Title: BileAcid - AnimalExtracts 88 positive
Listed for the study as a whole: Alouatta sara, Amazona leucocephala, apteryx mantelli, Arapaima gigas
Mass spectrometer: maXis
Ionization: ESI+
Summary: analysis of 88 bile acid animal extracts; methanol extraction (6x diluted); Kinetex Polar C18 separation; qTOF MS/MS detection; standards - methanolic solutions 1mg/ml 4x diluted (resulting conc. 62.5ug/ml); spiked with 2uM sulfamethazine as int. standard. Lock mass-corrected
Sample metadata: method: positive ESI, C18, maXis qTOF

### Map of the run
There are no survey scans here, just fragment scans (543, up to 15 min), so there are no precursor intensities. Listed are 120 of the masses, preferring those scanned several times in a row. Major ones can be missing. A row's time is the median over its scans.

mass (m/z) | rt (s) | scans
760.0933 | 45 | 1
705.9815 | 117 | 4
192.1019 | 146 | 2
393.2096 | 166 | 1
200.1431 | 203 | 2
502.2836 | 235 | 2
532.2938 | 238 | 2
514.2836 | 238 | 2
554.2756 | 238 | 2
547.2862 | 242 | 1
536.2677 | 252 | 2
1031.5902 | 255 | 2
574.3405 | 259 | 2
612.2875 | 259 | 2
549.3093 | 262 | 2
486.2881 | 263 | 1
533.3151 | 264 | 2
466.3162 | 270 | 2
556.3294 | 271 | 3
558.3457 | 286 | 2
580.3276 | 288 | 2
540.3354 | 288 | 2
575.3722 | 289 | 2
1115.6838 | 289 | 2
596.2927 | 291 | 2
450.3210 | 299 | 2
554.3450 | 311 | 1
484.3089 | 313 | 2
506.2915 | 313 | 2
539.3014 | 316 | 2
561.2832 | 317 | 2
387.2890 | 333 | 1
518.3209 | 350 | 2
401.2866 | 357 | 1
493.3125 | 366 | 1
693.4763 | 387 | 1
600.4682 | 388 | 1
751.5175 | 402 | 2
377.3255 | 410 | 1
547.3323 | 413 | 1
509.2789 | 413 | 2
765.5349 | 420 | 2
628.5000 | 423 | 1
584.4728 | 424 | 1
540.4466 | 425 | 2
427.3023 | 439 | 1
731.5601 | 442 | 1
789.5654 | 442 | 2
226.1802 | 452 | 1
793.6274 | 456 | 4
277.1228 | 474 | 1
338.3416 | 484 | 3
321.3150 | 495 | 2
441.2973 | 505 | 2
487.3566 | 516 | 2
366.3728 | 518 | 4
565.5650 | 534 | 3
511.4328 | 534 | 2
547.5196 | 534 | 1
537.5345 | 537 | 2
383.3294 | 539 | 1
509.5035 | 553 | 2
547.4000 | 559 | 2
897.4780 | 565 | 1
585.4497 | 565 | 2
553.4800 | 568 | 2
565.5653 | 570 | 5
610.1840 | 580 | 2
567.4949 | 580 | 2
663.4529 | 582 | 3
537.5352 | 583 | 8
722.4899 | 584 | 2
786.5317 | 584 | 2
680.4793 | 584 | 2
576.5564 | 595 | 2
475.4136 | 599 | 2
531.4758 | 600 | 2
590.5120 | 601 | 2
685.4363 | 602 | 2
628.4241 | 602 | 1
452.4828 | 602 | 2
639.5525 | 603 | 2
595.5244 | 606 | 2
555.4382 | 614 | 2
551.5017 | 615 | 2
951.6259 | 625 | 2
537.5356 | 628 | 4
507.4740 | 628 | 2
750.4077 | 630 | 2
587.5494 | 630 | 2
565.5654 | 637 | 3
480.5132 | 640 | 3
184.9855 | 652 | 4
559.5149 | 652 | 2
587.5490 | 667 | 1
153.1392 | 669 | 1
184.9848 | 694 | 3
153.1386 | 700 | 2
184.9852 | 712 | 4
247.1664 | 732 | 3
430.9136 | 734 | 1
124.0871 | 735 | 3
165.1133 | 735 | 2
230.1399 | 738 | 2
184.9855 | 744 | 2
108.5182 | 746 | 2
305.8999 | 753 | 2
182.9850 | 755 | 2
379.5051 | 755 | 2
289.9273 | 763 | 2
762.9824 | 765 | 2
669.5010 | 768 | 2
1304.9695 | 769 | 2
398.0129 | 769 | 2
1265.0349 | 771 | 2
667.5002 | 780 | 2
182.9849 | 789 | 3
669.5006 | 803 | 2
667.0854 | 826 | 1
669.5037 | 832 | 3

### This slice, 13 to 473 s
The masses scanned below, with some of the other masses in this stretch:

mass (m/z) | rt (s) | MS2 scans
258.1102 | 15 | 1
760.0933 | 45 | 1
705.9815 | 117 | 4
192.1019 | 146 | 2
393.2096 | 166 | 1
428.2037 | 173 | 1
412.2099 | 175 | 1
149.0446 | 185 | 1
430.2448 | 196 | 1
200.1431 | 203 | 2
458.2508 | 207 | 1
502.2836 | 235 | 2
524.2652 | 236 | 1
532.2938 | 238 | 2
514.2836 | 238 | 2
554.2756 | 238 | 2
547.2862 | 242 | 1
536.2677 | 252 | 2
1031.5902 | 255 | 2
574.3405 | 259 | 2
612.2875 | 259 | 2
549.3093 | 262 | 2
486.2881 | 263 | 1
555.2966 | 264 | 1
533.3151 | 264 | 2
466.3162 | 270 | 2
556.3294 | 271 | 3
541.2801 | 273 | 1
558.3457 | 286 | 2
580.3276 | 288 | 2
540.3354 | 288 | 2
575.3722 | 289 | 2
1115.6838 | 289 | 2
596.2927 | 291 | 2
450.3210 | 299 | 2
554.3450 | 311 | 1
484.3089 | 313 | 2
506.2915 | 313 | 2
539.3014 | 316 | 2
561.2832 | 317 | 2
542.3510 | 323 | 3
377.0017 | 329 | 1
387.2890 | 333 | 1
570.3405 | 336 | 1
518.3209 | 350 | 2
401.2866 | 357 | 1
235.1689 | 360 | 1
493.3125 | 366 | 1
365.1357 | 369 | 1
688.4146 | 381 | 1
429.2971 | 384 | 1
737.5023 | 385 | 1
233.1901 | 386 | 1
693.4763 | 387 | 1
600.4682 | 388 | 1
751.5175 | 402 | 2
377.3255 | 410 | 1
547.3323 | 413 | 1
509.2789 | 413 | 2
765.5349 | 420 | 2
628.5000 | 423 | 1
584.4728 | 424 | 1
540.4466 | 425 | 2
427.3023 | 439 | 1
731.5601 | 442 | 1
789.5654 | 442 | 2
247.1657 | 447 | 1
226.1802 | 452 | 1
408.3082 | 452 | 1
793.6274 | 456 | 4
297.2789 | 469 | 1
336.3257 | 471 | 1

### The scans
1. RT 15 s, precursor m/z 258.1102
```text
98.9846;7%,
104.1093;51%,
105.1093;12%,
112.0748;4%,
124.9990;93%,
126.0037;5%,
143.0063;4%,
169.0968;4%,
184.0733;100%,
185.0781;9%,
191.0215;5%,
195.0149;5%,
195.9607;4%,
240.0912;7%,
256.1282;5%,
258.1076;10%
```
Best ion formula, uncertain: C8H21NO6P+. This scan alone may not settle the call. (p = 0.87).
Peak assignments: 258.1076 C8H21NO6P+ (precursor); 184.0733 C5H15NO4P+ loss of C3H6O2; 124.9990 C2H6O4P+; 112.0748 C6H10NO+; 98.9846 H4O4P+

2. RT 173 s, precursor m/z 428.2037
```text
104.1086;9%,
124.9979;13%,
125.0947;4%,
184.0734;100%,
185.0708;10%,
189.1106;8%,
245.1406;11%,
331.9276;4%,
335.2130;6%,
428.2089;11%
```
Tentatively the lipid LPC 9:1;O2 (C17H34NO9P, [M+H]+). This scan alone may not settle the call. (p = 0.66).
Peak assignments: 245.1406 C15H19NO2+•; 184.0734 C5H15NO4P+

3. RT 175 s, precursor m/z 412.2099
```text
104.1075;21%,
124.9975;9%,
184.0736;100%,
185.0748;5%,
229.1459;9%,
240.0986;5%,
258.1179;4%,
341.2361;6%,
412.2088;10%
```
Tentatively the lipid LPC 9:1;O (C17H34NO8P, [M+H]+). (p = 0.50).
Peak assignments: 412.2088 C17H35NO8P+ (precursor); 240.0986 C8H19NO5P+; 184.0736 C5H15NO4P+; 104.1075 C5H14NO+

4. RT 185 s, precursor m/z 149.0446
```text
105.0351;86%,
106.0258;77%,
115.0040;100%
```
Best ion formula, uncertain: C5H9O5+.

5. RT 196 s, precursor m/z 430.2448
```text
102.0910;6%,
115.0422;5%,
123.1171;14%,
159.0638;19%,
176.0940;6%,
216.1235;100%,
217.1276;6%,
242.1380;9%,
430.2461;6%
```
Likely COC(=O)CCC(=O)OCCN1C(C)(C)CC(OC(=O)CCC(=O)OC)CC1(C)C (C21H35NO8, [M+H]+). (p = 0.77).
Candidates for C21H35NO8 [M+H]+, with the chance of each: COC(=O)CCC(=O)OCCN1C(C)(C)CC(OC(=O)CCC(=O)OC)CC1(C)C 0.77; something else 0.23
Peak assignments: 430.2461 C21H36NO8+ (precursor); 242.1380 C12H20NO4+; 216.1235 C10H18NO4+; 123.1171 C9H15+; 102.0910 C5H12NO+

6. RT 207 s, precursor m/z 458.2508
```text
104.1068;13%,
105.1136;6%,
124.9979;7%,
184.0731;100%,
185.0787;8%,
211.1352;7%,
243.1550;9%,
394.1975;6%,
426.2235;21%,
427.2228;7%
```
Best ion formula, uncertain: C19H41NO9P+. (p = 0.51).
Peak assignments: 426.2235 C18H37NO8P+ loss of CH4O; 394.1975 C17H33NO7P+; 184.0731 C5H15NO4P+; 104.1068 C5H14NO+

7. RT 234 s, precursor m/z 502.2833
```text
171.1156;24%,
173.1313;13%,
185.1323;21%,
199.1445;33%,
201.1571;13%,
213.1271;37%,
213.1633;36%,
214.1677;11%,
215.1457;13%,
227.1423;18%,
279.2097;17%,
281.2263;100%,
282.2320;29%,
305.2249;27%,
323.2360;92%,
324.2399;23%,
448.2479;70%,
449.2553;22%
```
C25H43NO7S, [M+H]+, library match (level 2). SMILES CC(CC(=O)NCCS(=O)(=O)O)C1CCC2C3C(O)CC4CC(O)CCC4(C)C3CC(O)C12C Stereochemistry is not determined.
Peak assignments: 449.2553 C22H41O7S+ loss of C3H3N; 323.2360 C23H31O+; 305.2249 C23H29+; 227.1423 C16H19O+; 215.1457 C12H23OS+; 213.1633 C16H21+; 213.1271 C15H17O+; 185.1323 C14H17+; 173.1313 C13H17+; 171.1156 C13H15+

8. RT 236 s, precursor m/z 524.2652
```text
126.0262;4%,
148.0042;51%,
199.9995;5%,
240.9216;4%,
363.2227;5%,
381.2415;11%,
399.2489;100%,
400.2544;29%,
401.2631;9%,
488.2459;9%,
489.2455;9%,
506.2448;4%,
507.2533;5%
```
Comes out with scan 7, and the two masses fit one molecule, C25H43NO7S, as [M+H]+ there and [M+Na]+ here. [M+Na]+ of C25H43NO7S; probably CC(CC(=O)NCCS(=O)(=O)O)C1CCC2C3C(O)CC4CC(O)CCC4(C)C3CC(O)C12C or a near isomer. (p = 0.72). Likely class: Steroids and steroid derivatives.
Peak assignments: 399.2489 C23H36NaO4+; 148.0042 C2H7NNaO3S+

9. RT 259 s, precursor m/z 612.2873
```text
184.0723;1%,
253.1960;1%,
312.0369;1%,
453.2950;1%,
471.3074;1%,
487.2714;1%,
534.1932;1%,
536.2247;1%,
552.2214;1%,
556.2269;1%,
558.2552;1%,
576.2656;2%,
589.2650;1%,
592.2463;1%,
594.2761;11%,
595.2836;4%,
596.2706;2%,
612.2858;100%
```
Losses from the precursor: H2O to 594.2761, 2 H2O to 576.2656.

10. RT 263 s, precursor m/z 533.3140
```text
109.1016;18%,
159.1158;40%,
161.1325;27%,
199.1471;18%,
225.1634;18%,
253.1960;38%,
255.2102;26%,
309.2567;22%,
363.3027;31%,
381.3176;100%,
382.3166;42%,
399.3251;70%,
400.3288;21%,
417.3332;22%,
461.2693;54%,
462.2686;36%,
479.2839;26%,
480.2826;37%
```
[M+H]+ of C27H48O8S: CC(CCCC(C)(O)COS(=O)(=O)O)C1CCC2C3C(O)CC4CC(O)CCC4(C)C3CC(O)C12C, or an isomer much like it.

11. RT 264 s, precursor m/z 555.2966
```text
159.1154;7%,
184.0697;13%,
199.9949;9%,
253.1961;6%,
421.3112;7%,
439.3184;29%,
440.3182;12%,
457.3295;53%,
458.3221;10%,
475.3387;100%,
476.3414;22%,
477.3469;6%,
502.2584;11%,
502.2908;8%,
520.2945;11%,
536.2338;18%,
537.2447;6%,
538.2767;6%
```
Elutes with scan 10, and the two masses fit one molecule, C27H48O8S, as [M+H]+ there and [M+Na]+ here. Tentatively CC(CCCC(C)(O)COS(=O)(=O)O)C1CCC2C3C(O)CC4CC(O)CCC4(C)C3CC(O)C12C or a related isomer (C27H48O8S, [M+Na]+).

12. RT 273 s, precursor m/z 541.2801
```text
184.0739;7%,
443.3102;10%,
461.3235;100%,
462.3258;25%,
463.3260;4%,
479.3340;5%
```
[M+Na]+ of C26H46O8S; probably CC(CCC(CCO)OS(=O)(=O)O)C1CCC2C3C(O)CC4CC(O)CCC4(C)C3CC(O)C12C or a near isomer. (p = 0.75). Likely class: Steroids and steroid derivatives.
Peak assignments: 461.3235 C26H46NaO5+ loss of SO3

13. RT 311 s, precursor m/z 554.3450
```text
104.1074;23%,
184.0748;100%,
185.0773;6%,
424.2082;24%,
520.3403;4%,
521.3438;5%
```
Tentatively the lipid PC 18:0;O (C26H52NO9P, [M+H]+). (p = 0.85).
Peak assignments: 424.2082 C18H35NO8P+; 184.0748 C12H10NO+; 104.1074 C5H14NO+

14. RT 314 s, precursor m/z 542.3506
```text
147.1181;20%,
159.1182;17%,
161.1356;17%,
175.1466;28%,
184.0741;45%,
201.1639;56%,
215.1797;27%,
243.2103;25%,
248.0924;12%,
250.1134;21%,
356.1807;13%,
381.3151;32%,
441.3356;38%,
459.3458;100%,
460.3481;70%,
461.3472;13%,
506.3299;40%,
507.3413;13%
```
Losses from the precursor: 2 H2O to 506.3299.

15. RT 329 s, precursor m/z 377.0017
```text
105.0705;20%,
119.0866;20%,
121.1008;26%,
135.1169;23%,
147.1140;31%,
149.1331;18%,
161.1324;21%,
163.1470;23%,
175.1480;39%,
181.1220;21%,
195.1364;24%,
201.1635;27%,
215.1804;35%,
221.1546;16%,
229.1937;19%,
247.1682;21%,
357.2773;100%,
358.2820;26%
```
Small ions: 161.1324 C12H17+, 135.1169 C10H15+, 121.1008 C9H13+.

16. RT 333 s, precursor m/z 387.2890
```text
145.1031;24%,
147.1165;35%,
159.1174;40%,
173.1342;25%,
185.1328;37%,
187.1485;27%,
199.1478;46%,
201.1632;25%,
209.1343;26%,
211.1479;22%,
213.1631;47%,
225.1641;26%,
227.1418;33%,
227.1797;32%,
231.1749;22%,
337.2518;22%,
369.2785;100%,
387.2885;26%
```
Likely Cholic Acid, Methyl Ester, COC(=O)CCC(C)C1CCC2C3C(O)CC4CC(O)CCC4(C)C3CC(O)C12C (C25H42O5, [M+H-2H2O]+). (p = 0.89). Likely class: Steroids and steroid derivatives.
Candidates for C25H42O5 [M+H-2H2O]+, with the chance of each: Cholic Acid, Methyl Ester, COC(=O)CCC(C)C1CCC2C3C(O)CC4CC(O)CCC4(C)C3CC(O)C12C 0.89; something else 0.11
Peak assignments: 387.2885 C25H39O3+ (precursor); 369.2785 C25H37O2+ loss of H2O; 337.2518 C24H33O+; 227.1797 C17H23+; 227.1418 C16H19O+; 225.1641 C17H21+; 213.1631 C16H21+; 211.1479 C16H19+; 201.1632 C15H21+; 199.1478 C15H19+; 187.1485 C14H19+; 185.1328 C14H17+; 159.1174 C12H15+; 147.1165 C11H15+

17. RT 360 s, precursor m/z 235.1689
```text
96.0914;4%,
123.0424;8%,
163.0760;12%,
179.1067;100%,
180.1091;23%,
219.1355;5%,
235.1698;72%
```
Best ion formula, uncertain: C15H23O2+. The call may need more than this one scan. (p = 0.63).
Candidates for C15H22O2 [M+H]+, with the chance of each: 3,5-Ditert-butyl-4-hydroxybenzaldehyde, CC(C)(C)c1cc(C=O)cc(C(C)(C)C)c1O 0.49; 3,5-Di-tert-butylsalicylaldehyde, CC(C)(C)c1cc(C=O)c(O)c(C(C)(C)C)c1 0.03; something else 0.48
Peak assignments: 235.1698 C15H23O2+ (precursor); 179.1067 C11H15O2+ loss of C4H8; 163.0760 C10H11O2+ loss of C5H12

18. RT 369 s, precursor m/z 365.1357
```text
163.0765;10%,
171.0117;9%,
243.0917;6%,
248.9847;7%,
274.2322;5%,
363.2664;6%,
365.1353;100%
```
Ion formula C20H22NaO5+; adduct and structure open. This ion alone may not settle the call.

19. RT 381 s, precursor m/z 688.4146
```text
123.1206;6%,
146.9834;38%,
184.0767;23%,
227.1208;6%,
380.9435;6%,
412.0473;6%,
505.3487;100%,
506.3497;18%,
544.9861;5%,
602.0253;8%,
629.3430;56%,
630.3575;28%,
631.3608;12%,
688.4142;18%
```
Tentatively the lipid PC 25:1;O2 (C33H64NO10P, [M+Na]+). (p = 0.61).
Peak assignments: 688.4142 C33H64NNaO10P+ (precursor); 629.3430 C30H55NaO10P+ loss of C3H9N; 505.3487 C28H50NaO6+; 146.9834 C4H4O4P+

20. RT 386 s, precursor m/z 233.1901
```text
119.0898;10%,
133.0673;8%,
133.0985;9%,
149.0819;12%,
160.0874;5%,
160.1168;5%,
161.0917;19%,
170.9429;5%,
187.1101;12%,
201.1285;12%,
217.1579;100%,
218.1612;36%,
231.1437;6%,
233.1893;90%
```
Best ion formula, uncertain: C16H25O+. The call may need more than this one scan. (p = 0.82).
Peak assignments: 233.1893 C16H25O+ (precursor); 217.1579 C15H21O+ loss of CH4

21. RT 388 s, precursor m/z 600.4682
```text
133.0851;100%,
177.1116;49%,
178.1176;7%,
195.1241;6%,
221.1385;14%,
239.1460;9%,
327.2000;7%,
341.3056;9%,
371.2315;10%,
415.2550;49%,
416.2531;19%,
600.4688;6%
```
Tentatively Polidocanol, CCCCCCCCCCCCOCCOCCOCCOCCOCCOCCOCCOCCOCCO or a related isomer (C30H62O10, [M+NH4]+). (p = 0.70). Likely class: Organooxygen compounds.
Peak assignments: 600.4688 C30H66NO10+ (precursor); 327.2000 C14H31O8+; 221.1385 C10H21O5+; 177.1116 C8H17O4+; 133.0851 C6H13O3+

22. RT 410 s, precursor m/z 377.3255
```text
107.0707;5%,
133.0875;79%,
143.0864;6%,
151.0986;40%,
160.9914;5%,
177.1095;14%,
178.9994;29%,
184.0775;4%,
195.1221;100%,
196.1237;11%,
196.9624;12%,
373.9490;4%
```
Best ion formula, uncertain: C21H45O5+. This ion alone may not settle the call. Some main peaks are unassigned, so the spectrum may be mixed.

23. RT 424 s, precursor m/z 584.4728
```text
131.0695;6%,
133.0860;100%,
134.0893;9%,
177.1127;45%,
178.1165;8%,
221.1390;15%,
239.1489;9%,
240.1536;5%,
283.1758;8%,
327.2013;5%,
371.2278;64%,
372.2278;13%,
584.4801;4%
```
Best ion formula, uncertain: C30H66NO9+. (p = 0.66). Likely class: Organooxygen compounds.
Candidates for C30H62O9 [M+NH4]+, with the chance of each: CCCCCCCCCCCCCCOCCOCCOCCOCCOCCOCCOCCOCCO 0.47; something else 0.53
Peak assignments: 371.2278 C16H35O9+; 327.2013 C14H31O8+; 239.1489 C10H23O6+; 177.1127 C8H17O4+; 133.0860 C6H13O3+; 131.0695 C6H11O3+

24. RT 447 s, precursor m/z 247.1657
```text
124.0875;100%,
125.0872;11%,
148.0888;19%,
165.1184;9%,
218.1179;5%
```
Best ion formula, uncertain: C12H19N6+. This scan alone may not settle the call. (p = 0.69).
Peak assignments: 124.0875 C6H10N3+

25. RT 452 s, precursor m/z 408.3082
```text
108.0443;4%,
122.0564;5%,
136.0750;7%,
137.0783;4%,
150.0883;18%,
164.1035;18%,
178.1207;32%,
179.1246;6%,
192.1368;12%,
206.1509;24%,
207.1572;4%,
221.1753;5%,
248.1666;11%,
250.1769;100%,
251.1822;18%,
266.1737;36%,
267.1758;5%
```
Small ions: 136.0750 C8H10NO+.

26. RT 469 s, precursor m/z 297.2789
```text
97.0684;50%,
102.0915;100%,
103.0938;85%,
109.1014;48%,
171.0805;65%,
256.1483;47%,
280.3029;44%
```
Ion C19H37O2+, likely [M+H]+ of C19H36O2; structure open. Some main peaks are unassigned, so the spectrum may be mixed.

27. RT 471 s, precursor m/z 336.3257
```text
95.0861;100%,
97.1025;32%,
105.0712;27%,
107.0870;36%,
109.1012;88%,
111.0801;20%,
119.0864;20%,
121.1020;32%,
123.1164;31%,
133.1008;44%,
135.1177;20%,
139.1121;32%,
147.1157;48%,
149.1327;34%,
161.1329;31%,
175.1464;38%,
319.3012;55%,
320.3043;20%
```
Tentatively the lipid FA 22:2 amide (C22H41NO, [M+H]+). (p = 0.73).
Peak assignments: 161.1329 C12H17+; 149.1327 C11H17+; 147.1157 C11H15+; 139.1121 C9H15O+; 133.1008 C10H13+; 123.1164 C9H15+; 111.0801 C7H11O+; 109.1012 C8H13+; 95.0861 C7H11+

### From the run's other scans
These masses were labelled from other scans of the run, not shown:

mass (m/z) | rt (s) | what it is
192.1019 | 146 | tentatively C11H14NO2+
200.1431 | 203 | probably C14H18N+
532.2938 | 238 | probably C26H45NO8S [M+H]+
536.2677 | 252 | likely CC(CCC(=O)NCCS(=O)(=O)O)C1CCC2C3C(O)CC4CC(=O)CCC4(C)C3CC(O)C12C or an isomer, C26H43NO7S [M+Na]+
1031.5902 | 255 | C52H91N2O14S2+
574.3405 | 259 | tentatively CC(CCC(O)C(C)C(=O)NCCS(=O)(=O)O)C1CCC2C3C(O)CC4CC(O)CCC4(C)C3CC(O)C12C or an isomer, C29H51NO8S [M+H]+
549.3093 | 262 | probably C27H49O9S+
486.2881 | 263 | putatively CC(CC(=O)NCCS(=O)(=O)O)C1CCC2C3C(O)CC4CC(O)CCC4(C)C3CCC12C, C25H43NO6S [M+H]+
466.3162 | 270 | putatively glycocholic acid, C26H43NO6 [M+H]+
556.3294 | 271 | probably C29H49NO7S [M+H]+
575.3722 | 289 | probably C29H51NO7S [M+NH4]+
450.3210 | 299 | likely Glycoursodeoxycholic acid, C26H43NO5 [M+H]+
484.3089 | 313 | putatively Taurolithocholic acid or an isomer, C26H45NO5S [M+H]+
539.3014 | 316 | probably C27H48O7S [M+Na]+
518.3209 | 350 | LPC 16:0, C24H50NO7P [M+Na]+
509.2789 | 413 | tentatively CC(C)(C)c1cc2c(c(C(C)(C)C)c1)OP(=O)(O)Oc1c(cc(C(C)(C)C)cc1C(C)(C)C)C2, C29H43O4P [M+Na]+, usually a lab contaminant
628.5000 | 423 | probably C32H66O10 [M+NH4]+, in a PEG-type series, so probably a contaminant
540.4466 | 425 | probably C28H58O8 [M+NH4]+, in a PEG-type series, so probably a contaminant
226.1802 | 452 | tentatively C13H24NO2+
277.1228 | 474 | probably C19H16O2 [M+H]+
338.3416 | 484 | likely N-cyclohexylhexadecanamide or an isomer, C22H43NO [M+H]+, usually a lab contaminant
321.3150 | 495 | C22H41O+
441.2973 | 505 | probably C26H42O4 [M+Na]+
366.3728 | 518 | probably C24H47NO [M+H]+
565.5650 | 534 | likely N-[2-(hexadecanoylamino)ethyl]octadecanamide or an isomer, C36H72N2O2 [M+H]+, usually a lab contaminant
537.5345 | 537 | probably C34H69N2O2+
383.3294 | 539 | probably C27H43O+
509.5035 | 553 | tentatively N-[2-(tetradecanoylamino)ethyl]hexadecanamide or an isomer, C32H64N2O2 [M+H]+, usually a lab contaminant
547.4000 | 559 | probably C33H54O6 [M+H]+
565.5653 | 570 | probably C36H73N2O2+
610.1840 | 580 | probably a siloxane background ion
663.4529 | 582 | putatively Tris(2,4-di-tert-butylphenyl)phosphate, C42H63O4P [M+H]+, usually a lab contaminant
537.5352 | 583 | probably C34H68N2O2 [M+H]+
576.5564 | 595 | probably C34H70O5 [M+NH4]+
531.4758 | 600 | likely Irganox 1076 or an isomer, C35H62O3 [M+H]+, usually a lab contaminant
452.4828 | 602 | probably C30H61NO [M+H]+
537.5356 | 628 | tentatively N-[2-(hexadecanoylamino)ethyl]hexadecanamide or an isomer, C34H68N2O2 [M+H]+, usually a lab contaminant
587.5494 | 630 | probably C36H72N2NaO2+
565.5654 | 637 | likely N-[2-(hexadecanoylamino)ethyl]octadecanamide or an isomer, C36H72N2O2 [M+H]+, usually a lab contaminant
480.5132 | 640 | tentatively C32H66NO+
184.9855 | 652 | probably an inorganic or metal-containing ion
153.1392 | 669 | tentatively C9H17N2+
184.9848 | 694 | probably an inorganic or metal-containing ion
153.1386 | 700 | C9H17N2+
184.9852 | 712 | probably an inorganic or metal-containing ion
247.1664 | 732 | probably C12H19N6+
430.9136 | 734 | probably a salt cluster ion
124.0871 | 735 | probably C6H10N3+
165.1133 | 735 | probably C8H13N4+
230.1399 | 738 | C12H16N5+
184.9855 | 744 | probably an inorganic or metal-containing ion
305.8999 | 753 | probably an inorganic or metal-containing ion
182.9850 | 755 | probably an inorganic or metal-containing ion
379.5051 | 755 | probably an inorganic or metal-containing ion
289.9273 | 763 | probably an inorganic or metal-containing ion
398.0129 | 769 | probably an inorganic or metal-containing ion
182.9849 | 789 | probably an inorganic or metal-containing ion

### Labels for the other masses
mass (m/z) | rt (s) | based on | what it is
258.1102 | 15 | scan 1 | tentatively C8H21NO6P+
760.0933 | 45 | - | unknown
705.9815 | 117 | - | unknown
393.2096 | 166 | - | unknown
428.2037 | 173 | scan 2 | tentatively LPC 9:1;O2, C17H34NO9P [M+H]+
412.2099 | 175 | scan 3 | tentatively LPC 9:1;O, C17H34NO8P [M+H]+
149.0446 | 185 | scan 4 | tentatively C5H9O5+
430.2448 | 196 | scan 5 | likely COC(=O)CCC(=O)OCCN1C(C)(C)CC(OC(=O)CCC(=O)OC)CC1(C)C, C21H35NO8 [M+H]+, usually a lab contaminant
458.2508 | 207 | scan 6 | tentatively C19H41NO9P+
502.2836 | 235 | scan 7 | putatively CC(CC(=O)NCCS(=O)(=O)O)C1CCC2C3C(O)CC4CC(O)CCC4(C)C3CC(O)C12C, C25H43NO7S [M+H]+
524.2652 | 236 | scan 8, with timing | probably [M+Na]+ of the molecule that gives 502.2836 (C25H43NO7S)
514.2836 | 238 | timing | probably [M+H-H2O]+ of the molecule that gives 532.2938 (C26H45NO8S)
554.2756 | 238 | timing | probably [M+Na]+ of the molecule that gives 532.2938 (C26H45NO8S)
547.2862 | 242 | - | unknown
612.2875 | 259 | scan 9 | unknown
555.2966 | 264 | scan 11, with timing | probably [M+Na]+ of the molecule that gives 533.3151 (C27H48O8S)
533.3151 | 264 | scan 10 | likely CC(CCCC(C)(O)COS(=O)(=O)O)C1CCC2C3C(O)CC4CC(O)CCC4(C)C3CC(O)C12C or an isomer, C27H48O8S [M+H]+
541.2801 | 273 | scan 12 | likely CC(CCC(CCO)OS(=O)(=O)O)C1CCC2C3C(O)CC4CC(O)CCC4(C)C3CC(O)C12C or an isomer, C26H46O8S [M+Na]+
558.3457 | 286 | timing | probably [M+H]+ of the molecule that gives 575.3722 (C29H51NO7S)
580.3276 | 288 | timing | probably [M+Na]+ of the molecule that gives 575.3722 (C29H51NO7S)
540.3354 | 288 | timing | probably [M+H-H2O]+ of the molecule that gives 575.3722 (C29H51NO7S)
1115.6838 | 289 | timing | probably [2M+H]+ of the molecule that gives 575.3722 (C29H51NO7S)
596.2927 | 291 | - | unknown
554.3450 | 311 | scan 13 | tentatively PC 18:0;O, C26H52NO9P [M+H]+
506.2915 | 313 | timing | probably [M+Na]+ of the molecule that gives 484.3089 (putatively Taurolithocholic acid or an isomer)
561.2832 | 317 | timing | probably [M+2Na-H]+ of the molecule that gives 539.3014 (C27H48O7S)
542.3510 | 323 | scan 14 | unknown
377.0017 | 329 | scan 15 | unknown
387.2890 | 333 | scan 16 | likely Cholic Acid, Methyl Ester, C25H42O5 [M+H-2H2O]+
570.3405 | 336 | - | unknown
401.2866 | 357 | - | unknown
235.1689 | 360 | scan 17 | tentatively C15H23O2+
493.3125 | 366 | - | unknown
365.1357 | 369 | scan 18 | probably C20H22NaO5+
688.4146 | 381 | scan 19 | tentatively PC 25:1;O2, C33H64NO10P [M+Na]+
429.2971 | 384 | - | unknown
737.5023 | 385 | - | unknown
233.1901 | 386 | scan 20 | tentatively C16H25O+
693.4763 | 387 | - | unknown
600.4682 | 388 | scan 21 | tentatively Polidocanol or an isomer, C30H62O10 [M+NH4]+, usually a lab contaminant
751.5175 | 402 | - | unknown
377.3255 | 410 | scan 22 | tentatively C21H45O5+ (the spectrum may be mixed)
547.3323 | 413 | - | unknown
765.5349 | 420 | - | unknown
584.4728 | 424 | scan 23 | tentatively C30H66NO9+, in a PEG-type series, so probably a contaminant
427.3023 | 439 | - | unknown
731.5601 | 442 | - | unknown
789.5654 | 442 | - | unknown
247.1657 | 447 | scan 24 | tentatively C12H19N6+
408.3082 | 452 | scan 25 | unknown
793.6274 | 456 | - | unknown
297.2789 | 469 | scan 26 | probably C19H36O2 [M+H]+ (the spectrum may be mixed)
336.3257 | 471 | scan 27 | tentatively FA 22:2 amide, C22H41NO [M+H]+, usually a lab contaminant
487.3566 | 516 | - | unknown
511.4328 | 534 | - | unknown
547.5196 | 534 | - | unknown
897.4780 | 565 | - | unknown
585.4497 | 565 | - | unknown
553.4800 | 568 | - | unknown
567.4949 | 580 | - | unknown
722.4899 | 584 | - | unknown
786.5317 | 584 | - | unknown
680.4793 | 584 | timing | probably [M+NH4]+ of the molecule that gives 663.4529 (putatively Tris(2,4-di-tert-butylphenyl)phosphate), usually a lab contaminant
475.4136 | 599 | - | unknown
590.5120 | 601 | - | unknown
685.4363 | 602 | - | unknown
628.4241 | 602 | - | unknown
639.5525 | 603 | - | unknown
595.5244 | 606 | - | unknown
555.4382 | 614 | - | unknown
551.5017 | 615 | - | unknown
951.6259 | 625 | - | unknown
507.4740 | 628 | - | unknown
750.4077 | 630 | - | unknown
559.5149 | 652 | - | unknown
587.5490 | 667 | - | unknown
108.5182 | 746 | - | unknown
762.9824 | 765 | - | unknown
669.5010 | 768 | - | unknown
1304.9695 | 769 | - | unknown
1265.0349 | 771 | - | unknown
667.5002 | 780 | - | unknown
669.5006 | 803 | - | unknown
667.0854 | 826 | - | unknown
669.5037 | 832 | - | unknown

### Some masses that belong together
- At 235 s, 2 masses probably come from one molecule, putatively CC(CC(=O)NCCS(=O)(=O)O)C1CCC2C3C(O)CC4CC(O)CCC4(C)C3CC(O)C12C (C25H43NO7S): 502.2836 [M+H]+ and 524.2652 [M+Na]+.
- At 238 s, 3 masses probably come from one molecule, C26H45NO8S: 532.2938 [M+H]+, 554.2756 [M+Na]+ and 514.2836 [M+H-H2O]+.
- At 264 s, 2 masses probably come from one molecule, likely CC(CCCC(C)(O)COS(=O)(=O)O)C1CCC2C3C(O)CC4CC(O)CCC4(C)C3CC(O)C12C or an isomer (C27H48O8S): 533.3151 [M+H]+ and 555.2966 [M+Na]+.
- At 289 s, 5 masses probably come from one molecule, C29H51NO7S: 575.3722 [M+NH4]+, 558.3457 [M+H]+, 580.3276 [M+Na]+, 540.3354 [M+H-H2O]+ and 1115.6838 [2M+H]+.
- At 313 s, 2 masses probably come from one molecule, putatively Taurolithocholic acid or an isomer (C26H45NO5S): 484.3089 [M+H]+ and 506.2915 [M+Na]+.
- At 316 s, 2 masses probably come from one molecule, C27H48O7S: 539.3014 [M+Na]+ and 561.2832 [M+2Na-H]+.
- At 582 s, 2 masses probably come from one molecule, putatively Tris(2,4-di-tert-butylphenyl)phosphate (C42H63O4P), usually a lab contaminant: 663.4529 [M+H]+ and 680.4793 [M+NH4]+.